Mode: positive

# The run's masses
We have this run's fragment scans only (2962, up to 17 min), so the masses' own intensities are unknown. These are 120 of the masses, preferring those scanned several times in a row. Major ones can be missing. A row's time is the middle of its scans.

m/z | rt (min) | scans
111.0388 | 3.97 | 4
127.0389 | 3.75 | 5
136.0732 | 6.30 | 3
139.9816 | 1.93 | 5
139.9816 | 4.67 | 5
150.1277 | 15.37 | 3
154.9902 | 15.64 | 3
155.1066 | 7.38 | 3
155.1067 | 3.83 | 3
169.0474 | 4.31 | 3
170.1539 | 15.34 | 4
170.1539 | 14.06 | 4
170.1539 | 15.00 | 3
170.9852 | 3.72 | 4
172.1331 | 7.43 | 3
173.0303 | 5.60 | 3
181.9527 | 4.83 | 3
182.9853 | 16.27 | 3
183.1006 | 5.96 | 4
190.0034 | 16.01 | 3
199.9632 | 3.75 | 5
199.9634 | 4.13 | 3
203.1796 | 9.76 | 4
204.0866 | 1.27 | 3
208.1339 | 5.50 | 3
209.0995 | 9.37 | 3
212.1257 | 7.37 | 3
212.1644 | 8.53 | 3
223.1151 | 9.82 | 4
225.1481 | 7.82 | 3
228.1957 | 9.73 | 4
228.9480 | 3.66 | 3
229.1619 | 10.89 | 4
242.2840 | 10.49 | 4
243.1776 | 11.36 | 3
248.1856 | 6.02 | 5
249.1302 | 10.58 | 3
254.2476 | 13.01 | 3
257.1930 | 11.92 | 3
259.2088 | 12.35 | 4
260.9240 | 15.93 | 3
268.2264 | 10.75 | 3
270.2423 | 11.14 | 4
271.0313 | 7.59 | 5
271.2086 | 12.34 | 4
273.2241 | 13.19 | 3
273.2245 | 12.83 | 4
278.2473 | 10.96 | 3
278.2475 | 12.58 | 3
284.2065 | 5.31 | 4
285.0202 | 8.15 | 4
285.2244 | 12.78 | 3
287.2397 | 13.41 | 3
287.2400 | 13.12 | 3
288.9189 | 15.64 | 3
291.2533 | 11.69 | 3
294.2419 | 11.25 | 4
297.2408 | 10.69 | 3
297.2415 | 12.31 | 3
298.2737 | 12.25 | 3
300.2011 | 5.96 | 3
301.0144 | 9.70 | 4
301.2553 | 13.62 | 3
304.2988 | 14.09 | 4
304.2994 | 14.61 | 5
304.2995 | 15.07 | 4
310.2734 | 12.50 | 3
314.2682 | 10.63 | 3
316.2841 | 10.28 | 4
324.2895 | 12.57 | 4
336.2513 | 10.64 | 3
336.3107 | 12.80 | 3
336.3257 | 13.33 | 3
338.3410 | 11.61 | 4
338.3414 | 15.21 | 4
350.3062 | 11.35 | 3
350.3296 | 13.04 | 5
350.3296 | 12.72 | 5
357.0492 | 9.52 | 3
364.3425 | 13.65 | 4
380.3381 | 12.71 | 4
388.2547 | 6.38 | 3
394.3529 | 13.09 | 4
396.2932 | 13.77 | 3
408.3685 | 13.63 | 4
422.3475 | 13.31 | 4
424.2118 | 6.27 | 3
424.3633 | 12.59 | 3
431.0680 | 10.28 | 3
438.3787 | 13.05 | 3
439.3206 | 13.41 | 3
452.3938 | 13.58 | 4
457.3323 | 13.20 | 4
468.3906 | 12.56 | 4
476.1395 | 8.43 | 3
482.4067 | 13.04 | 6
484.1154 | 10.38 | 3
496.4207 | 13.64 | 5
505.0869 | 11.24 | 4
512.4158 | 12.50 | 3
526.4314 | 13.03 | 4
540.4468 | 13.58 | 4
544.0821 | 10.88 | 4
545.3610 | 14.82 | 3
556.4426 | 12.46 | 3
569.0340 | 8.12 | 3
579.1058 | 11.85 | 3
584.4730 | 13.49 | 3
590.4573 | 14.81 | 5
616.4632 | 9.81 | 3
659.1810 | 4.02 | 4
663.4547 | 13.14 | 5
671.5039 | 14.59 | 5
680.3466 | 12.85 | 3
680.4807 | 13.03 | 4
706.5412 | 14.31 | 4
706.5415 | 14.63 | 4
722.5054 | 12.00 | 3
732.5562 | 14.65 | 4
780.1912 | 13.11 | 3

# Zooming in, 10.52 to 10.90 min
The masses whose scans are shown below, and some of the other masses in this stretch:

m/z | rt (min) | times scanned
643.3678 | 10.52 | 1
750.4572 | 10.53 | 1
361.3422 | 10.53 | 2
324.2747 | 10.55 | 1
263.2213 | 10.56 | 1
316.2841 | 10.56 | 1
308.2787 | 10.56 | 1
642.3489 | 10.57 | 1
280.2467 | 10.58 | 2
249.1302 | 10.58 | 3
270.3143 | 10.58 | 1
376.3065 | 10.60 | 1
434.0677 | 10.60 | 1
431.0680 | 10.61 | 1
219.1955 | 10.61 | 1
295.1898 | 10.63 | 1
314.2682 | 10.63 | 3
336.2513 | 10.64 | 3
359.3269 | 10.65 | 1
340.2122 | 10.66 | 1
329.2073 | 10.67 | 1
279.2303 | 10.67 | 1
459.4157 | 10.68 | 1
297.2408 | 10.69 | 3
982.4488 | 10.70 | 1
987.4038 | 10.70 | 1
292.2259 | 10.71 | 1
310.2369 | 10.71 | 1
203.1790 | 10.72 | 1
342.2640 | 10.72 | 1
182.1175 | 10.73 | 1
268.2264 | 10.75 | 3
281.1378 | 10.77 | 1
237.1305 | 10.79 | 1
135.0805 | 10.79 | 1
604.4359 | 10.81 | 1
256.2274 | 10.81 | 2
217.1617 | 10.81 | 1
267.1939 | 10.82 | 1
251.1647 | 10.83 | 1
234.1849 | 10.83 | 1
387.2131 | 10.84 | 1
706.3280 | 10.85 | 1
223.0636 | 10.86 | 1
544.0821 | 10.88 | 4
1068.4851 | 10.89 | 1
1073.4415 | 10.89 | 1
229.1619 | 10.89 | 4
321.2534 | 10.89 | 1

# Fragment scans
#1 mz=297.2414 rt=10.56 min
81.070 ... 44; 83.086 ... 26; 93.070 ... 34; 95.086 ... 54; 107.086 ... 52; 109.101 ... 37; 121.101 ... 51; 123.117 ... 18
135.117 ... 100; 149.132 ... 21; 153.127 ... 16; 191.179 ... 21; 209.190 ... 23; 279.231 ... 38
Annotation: Ion formula C18H33O3+; adduct and structure open. (p = 1.00).
Peaks: 81.070 C6H9+; 83.086 C6H11+; 93.070 C7H9+; 95.086 C7H11+; 107.086 C8H11+; 109.101 C8H13+; 121.101 C9H13+; 123.117 C9H15+; 135.117 C10H15+; 149.132 C11H17+; 153.127 C10H17O+; 191.179 C14H23+; 209.190 C14H25O+; 279.231 C18H31O2+

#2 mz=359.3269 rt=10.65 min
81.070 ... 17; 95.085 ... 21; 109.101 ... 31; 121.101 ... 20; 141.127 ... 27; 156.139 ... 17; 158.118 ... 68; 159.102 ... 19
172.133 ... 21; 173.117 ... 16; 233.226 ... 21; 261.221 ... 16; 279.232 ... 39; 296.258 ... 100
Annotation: Best ion formula, uncertain: C20H43N2O3+. (p = 0.67).
Peaks: 81.070 C6H9+; 95.085 C7H11+; 109.101 C8H13+; 121.101 C9H13+; 141.127 C9H17O+; 156.139 C9H18NO+; 158.118 C8H16NO2+; 159.102 C8H15O3+; 172.133 C9H18NO2+; 173.117 C9H17O3+; 233.226 C17H29+; 296.258 C18H34NO2+

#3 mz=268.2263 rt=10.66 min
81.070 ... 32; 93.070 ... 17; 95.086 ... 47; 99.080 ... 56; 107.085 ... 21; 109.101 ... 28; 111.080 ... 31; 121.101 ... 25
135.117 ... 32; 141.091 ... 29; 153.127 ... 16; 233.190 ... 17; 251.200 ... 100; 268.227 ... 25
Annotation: Ion formula C16H30NO2+; adduct and structure open. (p = 0.99).
Peaks: 81.070 C6H9+; 93.070 C7H9+; 95.086 C7H11+; 99.080 C6H11O+; 107.085 C8H11+; 109.101 C8H13+; 111.080 C7H11O+; 121.101 C9H13+; 135.117 C10H15+; 141.091 C8H13O2+; 153.127 C10H17O+; 233.190 C16H25O+; 251.200 C16H27O2+; 268.227 C16H30NO2+ (precursor)

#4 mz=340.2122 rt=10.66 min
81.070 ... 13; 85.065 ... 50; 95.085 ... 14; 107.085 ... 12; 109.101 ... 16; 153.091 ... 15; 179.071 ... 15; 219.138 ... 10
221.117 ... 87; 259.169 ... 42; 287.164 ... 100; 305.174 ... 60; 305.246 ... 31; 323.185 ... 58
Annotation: C18H30NO5+; most likely C18H26O5 as [M+NH4]+. No structure assigned. (p = 0.94).
Peaks: 81.070 C6H9+; 85.065 C5H9O+; 95.085 C7H11+; 107.085 C8H11+; 109.101 C8H13+; 153.091 C9H13O2+; 179.071 C10H11O3+; 219.138 C14H19O2+; 221.117 C13H17O3+; 259.169 C17H23O2+; 287.164 C18H23O3+; 305.174 C18H25O4+; 323.185 C18H27O5+

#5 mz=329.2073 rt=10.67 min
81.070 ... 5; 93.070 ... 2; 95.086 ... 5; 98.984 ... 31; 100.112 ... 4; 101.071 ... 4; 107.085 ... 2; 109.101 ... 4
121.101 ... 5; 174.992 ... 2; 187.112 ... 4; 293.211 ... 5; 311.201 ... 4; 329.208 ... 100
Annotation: Best ion formula, uncertain: C19H30NaO3+. (p = 0.57).
Peaks: 81.070 C6H9+; 93.070 C7H9+; 95.086 C7H11+; 107.085 C8H11+; 109.101 C8H13+; 121.101 C9H13+; 187.112 C13H15O+; 293.211 C18H29O3+; 329.208 C19H30NaO3+ (precursor)

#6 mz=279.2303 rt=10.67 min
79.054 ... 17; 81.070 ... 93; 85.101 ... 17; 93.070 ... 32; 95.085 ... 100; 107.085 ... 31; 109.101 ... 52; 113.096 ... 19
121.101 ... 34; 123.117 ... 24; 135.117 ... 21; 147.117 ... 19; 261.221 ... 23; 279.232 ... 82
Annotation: Ion formula C18H31O2+; adduct and structure open. (p = 1.00).
Peaks: 79.054 C6H7+; 81.070 C6H9+; 85.101 C6H13+; 93.070 C7H9+; 95.085 C7H11+; 107.085 C8H11+; 109.101 C8H13+; 113.096 C7H13O+; 121.101 C9H13+; 123.117 C9H15+; 135.117 C10H15+; 147.117 C11H15+; 261.221 C18H29O+; 279.232 C18H31O2+ (precursor)

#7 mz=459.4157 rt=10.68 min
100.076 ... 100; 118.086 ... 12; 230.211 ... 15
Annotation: Fragments with one fitting formula: 118.086 C5H12NO2+. Formula candidates: C26H55N2O4+ 0.14. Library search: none.

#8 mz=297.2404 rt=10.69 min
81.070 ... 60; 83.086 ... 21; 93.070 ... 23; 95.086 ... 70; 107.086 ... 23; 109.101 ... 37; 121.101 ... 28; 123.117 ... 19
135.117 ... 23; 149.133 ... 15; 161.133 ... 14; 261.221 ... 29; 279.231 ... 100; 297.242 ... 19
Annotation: Ion formula C18H33O3+; adduct and structure open. (p = 1.00).
Peaks: 81.070 C6H9+; 83.086 C6H11+; 93.070 C7H9+; 95.086 C7H11+; 107.086 C8H11+; 109.101 C8H13+; 121.101 C9H13+; 123.117 C9H15+; 135.117 C10H15+; 149.133 C11H17+; 161.133 C12H17+; 261.221 C18H29O+; 279.231 C18H31O2+; 297.242 C18H33O3+ (precursor)

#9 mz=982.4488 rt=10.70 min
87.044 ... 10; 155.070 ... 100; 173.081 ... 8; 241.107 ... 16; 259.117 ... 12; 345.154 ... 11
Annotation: C44H72NO23+; most likely C44H68O23 as [M+NH4]+. No structure assigned. (p = 0.87).
Peaks: 87.044 C4H7O2+; 155.070 C8H11O3+; 173.081 C8H13O4+; 241.107 C12H17O5+; 259.117 C12H19O6+; 345.154 C16H25O8+
Structure candidates for C44H68O23 [M+NH4]+, most likely first: 20% CC(O)CC(=O)OC(C)CC(=O)OC(C)CC(=O)OC(C)CC(=O)OC(C)CC(=O)OC(C)CC(=O)OC(C)CC(=O)OC(C)CC(=O)OC(C)CC(=O)OC(C)CC(=O)OC(C)CC(=O)O (in silico); 80% other

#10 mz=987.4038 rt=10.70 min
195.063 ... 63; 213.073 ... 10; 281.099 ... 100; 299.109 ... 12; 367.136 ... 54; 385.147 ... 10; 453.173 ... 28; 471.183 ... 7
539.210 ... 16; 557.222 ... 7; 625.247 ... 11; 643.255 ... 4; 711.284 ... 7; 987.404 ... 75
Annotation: Appears at about the same time as scan 9, and together they fit one molecule, C44H68O23, as [M+NH4]+ there and [M+Na]+ here. So this ion is probably C44H68NaO23+.
Peaks: 195.063 C8H12NaO4+; 213.073 C8H14NaO5+; 281.099 C12H18NaO6+; 299.109 C12H20NaO7+; 385.147 C16H26NaO9+; 643.255 C28H44NaO15+; 987.404 C44H68NaO23+ (precursor)
Structure candidates for C44H68O23 [M+Na]+, most likely first: 22% CC(O)CC(=O)OC(C)CC(=O)OC(C)CC(=O)OC(C)CC(=O)OC(C)CC(=O)OC(C)CC(=O)OC(C)CC(=O)OC(C)CC(=O)OC(C)CC(=O)OC(C)CC(=O)OC(C)CC(=O)O (in silico); 78% other

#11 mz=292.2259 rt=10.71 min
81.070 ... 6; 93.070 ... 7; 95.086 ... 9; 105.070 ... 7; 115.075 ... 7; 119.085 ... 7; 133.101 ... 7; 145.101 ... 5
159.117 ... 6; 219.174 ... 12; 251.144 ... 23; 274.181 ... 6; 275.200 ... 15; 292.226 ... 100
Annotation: Best ion formula, uncertain: C18H30NO2+. (p = 0.82).
Peaks: 81.070 C6H9+; 93.070 C7H9+; 95.086 C7H11+; 105.070 C8H9+; 115.075 C6H11O2+; 119.085 C9H11+; 133.101 C10H13+; 145.101 C11H13+; 159.117 C12H15+; 219.174 C15H23O+; 275.200 C18H27O2+; 292.226 C18H30NO2+ (precursor)

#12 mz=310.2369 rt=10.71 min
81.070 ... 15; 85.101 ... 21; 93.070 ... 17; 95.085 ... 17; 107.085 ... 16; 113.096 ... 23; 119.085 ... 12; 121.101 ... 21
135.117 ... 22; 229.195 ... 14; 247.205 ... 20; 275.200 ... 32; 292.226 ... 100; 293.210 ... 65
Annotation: Ion formula C18H32NO3+; adduct and structure open. (p = 0.99).
Peaks: 81.070 C6H9+; 85.101 C6H13+; 93.070 C7H9+; 95.085 C7H11+; 107.085 C8H11+; 113.096 C7H13O+; 119.085 C9H11+; 121.101 C9H13+; 135.117 C10H15+; 229.195 C17H25+; 247.205 C17H27O+; 275.200 C18H27O2+; 292.226 C18H30NO2+; 293.210 C18H29O3+

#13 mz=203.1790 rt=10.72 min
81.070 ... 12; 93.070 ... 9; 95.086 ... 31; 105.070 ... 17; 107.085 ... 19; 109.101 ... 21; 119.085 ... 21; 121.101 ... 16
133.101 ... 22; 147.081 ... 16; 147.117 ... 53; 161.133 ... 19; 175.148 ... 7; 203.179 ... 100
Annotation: Ion formula C15H23+; adduct and structure open. (p = 1.00).
Peaks: 81.070 C6H9+; 93.070 C7H9+; 95.086 C7H11+; 105.070 C8H9+; 107.085 C8H11+; 109.101 C8H13+; 119.085 C9H11+; 121.101 C9H13+; 133.101 C10H13+; 147.117 C11H15+; 161.133 C12H17+; 175.148 C13H19+; 203.179 C15H23+ (precursor)

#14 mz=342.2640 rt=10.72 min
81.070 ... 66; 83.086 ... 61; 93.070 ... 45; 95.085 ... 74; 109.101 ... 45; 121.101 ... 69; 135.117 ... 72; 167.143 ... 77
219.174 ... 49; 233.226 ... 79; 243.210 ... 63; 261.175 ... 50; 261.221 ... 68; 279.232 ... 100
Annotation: Ion formula C19H36NO4+; adduct and structure open. (p = 1.00).
Peaks: 81.070 C6H9+; 83.086 C6H11+; 93.070 C7H9+; 95.085 C7H11+; 109.101 C8H13+; 121.101 C9H13+; 135.117 C10H15+; 167.143 C11H19O+; 233.226 C17H29+; 243.210 C18H27+; 261.221 C18H29O+; 279.232 C18H31O2+

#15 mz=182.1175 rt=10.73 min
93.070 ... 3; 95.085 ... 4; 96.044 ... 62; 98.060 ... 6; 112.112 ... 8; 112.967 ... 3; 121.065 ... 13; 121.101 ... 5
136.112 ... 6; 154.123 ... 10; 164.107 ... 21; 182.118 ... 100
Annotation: Ion formula C10H16NO2+; adduct and structure open. (p = 1.00).
Peaks: 93.070 C7H9+; 95.085 C7H11+; 96.044 C5H6NO+; 98.060 C5H8NO+; 112.112 C7H14N+; 121.065 C8H9O+; 121.101 C9H13+; 136.112 C9H14N+; 154.123 C9H16NO+; 164.107 C10H14NO+; 182.118 C10H16NO2+ (precursor)

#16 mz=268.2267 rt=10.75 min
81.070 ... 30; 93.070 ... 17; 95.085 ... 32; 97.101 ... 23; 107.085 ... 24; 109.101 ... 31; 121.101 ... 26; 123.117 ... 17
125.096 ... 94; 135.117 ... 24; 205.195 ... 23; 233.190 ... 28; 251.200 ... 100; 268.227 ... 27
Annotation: Ion formula C16H30NO2+; adduct and structure open. (p = 0.99).
Peaks: 81.070 C6H9+; 93.070 C7H9+; 95.085 C7H11+; 97.101 C7H13+; 107.085 C8H11+; 109.101 C8H13+; 121.101 C9H13+; 123.117 C9H15+; 125.096 C8H13O+; 135.117 C10H15+; 205.195 C15H25+; 233.190 C16H25O+; 251.200 C16H27O2+; 268.227 C16H30NO2+ (precursor)

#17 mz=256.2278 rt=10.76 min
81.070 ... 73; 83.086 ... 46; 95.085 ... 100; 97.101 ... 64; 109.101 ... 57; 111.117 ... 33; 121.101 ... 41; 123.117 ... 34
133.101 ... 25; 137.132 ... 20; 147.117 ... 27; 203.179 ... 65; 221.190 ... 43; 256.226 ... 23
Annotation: Ion formula C15H30NO2+; adduct and structure open. (p = 0.99).
Peaks: 81.070 C6H9+; 83.086 C6H11+; 95.085 C7H11+; 97.101 C7H13+; 109.101 C8H13+; 111.117 C8H15+; 121.101 C9H13+; 123.117 C9H15+; 133.101 C10H13+; 137.132 C10H17+; 203.179 C15H23+; 221.190 C15H25O+; 256.226 C15H30NO2+ (precursor)

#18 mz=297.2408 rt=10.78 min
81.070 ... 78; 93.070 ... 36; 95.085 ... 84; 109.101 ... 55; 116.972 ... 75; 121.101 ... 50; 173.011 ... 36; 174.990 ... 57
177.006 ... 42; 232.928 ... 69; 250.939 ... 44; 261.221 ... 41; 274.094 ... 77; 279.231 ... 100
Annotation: Ion formula C18H33O3+; adduct and structure open. (p = 1.00).
Peaks: 81.070 C6H9+; 93.070 C7H9+; 95.085 C7H11+; 109.101 C8H13+; 121.101 C9H13+; 261.221 C18H29O+; 279.231 C18H31O2+

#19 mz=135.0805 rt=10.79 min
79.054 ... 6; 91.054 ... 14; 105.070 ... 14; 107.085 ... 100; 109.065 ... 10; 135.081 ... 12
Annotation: Ion formula C9H11O+; adduct and structure open. (p = 1.00).
Peaks: 79.054 C6H7+; 91.054 C7H7+; 105.070 C8H9+; 107.085 C8H11+; 109.065 C7H9O+; 135.081 C9H11O+ (precursor)

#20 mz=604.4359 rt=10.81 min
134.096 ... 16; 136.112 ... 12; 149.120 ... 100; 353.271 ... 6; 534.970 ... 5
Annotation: Fragments with one fitting formula: 136.112 C9H14N+, 134.096 C9H12N+. Formula candidates: C39H58NO4+ 0.17; C32H63NO7P+ 0.08. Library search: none.

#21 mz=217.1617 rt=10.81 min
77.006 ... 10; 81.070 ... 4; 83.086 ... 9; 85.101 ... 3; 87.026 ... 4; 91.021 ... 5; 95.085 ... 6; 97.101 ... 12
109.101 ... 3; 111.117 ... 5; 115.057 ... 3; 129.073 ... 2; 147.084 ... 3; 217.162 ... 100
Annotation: C12H25OS+; most likely C12H24OS as [M+H]+. No structure assigned. (p = 0.97).
Peaks: 77.006 C2H5OS+; 81.070 C6H9+; 83.086 C6H11+; 85.101 C6H13+; 87.026 C4H7S+; 91.021 C3H7OS+; 95.085 C7H11+; 97.101 C7H13+; 109.101 C8H13+; 111.117 C8H15+; 115.057 C6H11S+; 129.073 C7H13S+; 147.084 C7H15OS+; 217.162 C12H25OS+ (precursor)

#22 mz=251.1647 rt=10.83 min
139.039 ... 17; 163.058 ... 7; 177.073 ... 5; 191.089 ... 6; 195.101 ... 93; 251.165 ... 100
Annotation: [M+H]+ of C15H22O3; best candidate, uncertain: 3,5-Di-Tert-Butyl-4-Hydroxybenzoic Acid, CC(C)(C)c1cc(C(=O)O)cc(C(C)(C)C)c1O. (p = 0.56).
Peaks: 139.039 C7H7O3+; 195.101 C11H15O3+; 251.165 C15H23O3+ (precursor)
Structure candidates for C15H22O3 [M+H]+, most likely first: 56% 3,5-Di-Tert-Butyl-4-Hydroxybenzoic Acid, CC(C)(C)c1cc(C(=O)O)cc(C(C)(C)C)c1O; 44% other

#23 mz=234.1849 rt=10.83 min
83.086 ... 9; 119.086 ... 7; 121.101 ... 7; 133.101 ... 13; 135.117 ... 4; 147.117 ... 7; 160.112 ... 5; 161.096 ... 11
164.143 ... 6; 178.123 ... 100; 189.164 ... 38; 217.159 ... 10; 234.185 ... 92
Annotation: C15H24NO+; most likely C15H23NO as [M+H]+. No structure assigned. (p = 0.95).
Peaks: 83.086 C6H11+; 119.086 C9H11+; 121.101 C9H13+; 133.101 C10H13+; 135.117 C10H15+; 147.117 C11H15+; 160.112 C11H14N+; 161.096 C11H13O+; 164.143 C11H18N+; 178.123 C11H16NO+; 189.164 C14H21+; 217.159 C15H21O+; 234.185 C15H24NO+ (precursor)

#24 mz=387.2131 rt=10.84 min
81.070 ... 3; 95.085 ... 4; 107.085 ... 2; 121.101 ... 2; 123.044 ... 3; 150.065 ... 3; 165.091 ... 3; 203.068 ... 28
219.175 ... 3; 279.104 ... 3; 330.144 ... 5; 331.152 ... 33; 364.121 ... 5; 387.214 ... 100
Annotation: Precursor loses C4H8 to 331.152. Fragments with one fitting formula: 121.101 C9H13+, 95.085 C7H11+, 81.070 C6H9+. No confident formula. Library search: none.

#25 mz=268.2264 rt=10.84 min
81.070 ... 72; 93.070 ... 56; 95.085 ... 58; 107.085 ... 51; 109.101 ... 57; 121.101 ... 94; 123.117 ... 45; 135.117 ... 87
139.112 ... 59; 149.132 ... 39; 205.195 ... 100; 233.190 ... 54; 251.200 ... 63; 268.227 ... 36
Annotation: Ion formula C16H30NO2+; adduct and structure open. (p = 1.00).
Peaks: 81.070 C6H9+; 93.070 C7H9+; 95.085 C7H11+; 107.085 C8H11+; 109.101 C8H13+; 121.101 C9H13+; 123.117 C9H15+; 135.117 C10H15+; 139.112 C9H15O+; 149.132 C11H17+; 205.195 C15H25+; 233.190 C16H25O+; 251.200 C16H27O2+; 268.227 C16H30NO2+ (precursor)

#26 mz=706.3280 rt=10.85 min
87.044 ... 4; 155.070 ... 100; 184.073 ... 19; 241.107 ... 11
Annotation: Best ion formula, uncertain: C32H52NO16+. Another ion of the same compound would help confirm this. (p = 0.70).
Peaks: 87.044 C4H7O2+; 155.070 C8H11O3+; 241.107 C12H17O5+

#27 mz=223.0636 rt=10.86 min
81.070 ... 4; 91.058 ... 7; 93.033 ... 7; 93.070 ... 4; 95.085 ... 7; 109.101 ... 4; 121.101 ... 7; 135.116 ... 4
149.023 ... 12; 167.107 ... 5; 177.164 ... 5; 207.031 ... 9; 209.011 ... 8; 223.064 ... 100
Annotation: Fragments with one fitting formula: 95.085 C7H11+, 93.070 C7H9+, 81.070 C6H9+. No confident formula. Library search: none.

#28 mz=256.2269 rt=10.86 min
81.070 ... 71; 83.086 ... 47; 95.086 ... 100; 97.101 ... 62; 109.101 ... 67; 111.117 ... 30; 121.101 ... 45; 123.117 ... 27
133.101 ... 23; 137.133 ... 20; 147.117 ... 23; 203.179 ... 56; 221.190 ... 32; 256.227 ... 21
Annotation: Ion formula C15H30NO2+; adduct and structure open. (p = 0.99).
Peaks: 81.070 C6H9+; 83.086 C6H11+; 95.086 C7H11+; 97.101 C7H13+; 109.101 C8H13+; 111.117 C8H15+; 121.101 C9H13+; 123.117 C9H15+; 133.101 C10H13+; 137.133 C10H17+; 203.179 C15H23+; 221.190 C15H25O+; 256.227 C15H30NO2+ (precursor)

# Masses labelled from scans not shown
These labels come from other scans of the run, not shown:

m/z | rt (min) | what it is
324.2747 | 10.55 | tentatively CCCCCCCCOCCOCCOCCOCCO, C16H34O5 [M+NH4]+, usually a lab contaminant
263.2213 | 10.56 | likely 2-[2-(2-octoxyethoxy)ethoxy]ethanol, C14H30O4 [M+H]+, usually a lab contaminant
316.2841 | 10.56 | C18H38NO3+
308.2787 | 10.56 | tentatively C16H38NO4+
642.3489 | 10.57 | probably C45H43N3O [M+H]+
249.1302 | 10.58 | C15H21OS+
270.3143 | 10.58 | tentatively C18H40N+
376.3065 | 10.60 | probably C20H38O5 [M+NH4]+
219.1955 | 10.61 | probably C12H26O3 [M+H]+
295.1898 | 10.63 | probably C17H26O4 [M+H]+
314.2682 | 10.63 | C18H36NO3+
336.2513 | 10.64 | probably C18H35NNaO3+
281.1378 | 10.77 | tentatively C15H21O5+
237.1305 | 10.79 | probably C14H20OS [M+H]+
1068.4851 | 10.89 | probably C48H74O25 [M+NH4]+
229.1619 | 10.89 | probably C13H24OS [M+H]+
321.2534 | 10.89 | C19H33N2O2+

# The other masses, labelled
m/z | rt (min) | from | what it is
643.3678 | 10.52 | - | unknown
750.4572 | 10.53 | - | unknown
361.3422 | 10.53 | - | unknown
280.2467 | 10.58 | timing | probably [M+NH4]+ of the molecule that gives 263.2213 (likely 2-[2-(2-octoxyethoxy)ethoxy]ethanol), usually a lab contaminant
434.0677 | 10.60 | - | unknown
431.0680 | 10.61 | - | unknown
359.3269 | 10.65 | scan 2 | tentatively C20H43N2O3+
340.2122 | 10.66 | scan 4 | probably C18H26O5 [M+NH4]+
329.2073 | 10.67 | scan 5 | tentatively C19H30NaO3+
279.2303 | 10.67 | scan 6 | C18H31O2+
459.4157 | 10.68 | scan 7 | unknown
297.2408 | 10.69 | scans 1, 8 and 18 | C18H33O3+
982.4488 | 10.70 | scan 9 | probably C44H68O23 [M+NH4]+
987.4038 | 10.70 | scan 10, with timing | probably [M+Na]+ of the molecule that gives 982.4488 (C44H68O23)
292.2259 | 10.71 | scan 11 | tentatively C18H30NO2+
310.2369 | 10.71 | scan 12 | C18H32NO3+
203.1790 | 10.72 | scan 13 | C15H23+
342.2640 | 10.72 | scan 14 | C19H36NO4+
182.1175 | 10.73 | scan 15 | C10H16NO2+
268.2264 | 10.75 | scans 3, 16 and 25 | C16H30NO2+
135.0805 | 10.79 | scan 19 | C9H11O+
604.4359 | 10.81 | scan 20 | unknown
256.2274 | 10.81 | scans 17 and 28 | C15H30NO2+
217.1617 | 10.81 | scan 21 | probably C12H24OS [M+H]+
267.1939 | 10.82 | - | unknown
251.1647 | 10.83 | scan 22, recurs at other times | tentatively 3,5-Di-Tert-Butyl-4-Hydroxybenzoic Acid, C15H22O3 [M+H]+, usually a lab contaminant (perhaps background, or a peak's tail)
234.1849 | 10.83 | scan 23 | probably C15H23NO [M+H]+
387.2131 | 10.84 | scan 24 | unknown
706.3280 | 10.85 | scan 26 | tentatively C32H52NO16+
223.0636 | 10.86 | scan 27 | unknown
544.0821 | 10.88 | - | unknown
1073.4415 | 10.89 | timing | probably [M+Na]+ of the molecule that gives 1068.4851 (C48H74O25)

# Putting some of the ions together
- At 10.56 min, 2 masses probably come from one molecule, likely 2-[2-(2-octoxyethoxy)ethoxy]ethanol (C14H30O4), usually a lab contaminant: 263.2213 [M+H]+ and 280.2467 [M+NH4]+.
- At 10.70 min, 2 masses probably come from one molecule, C44H68O23: 982.4488 [M+NH4]+ and 987.4038 [M+Na]+.
- At 10.89 min, 2 masses probably come from one molecule, C48H74O25: 1068.4851 [M+NH4]+ and 1073.4415 [M+Na]+.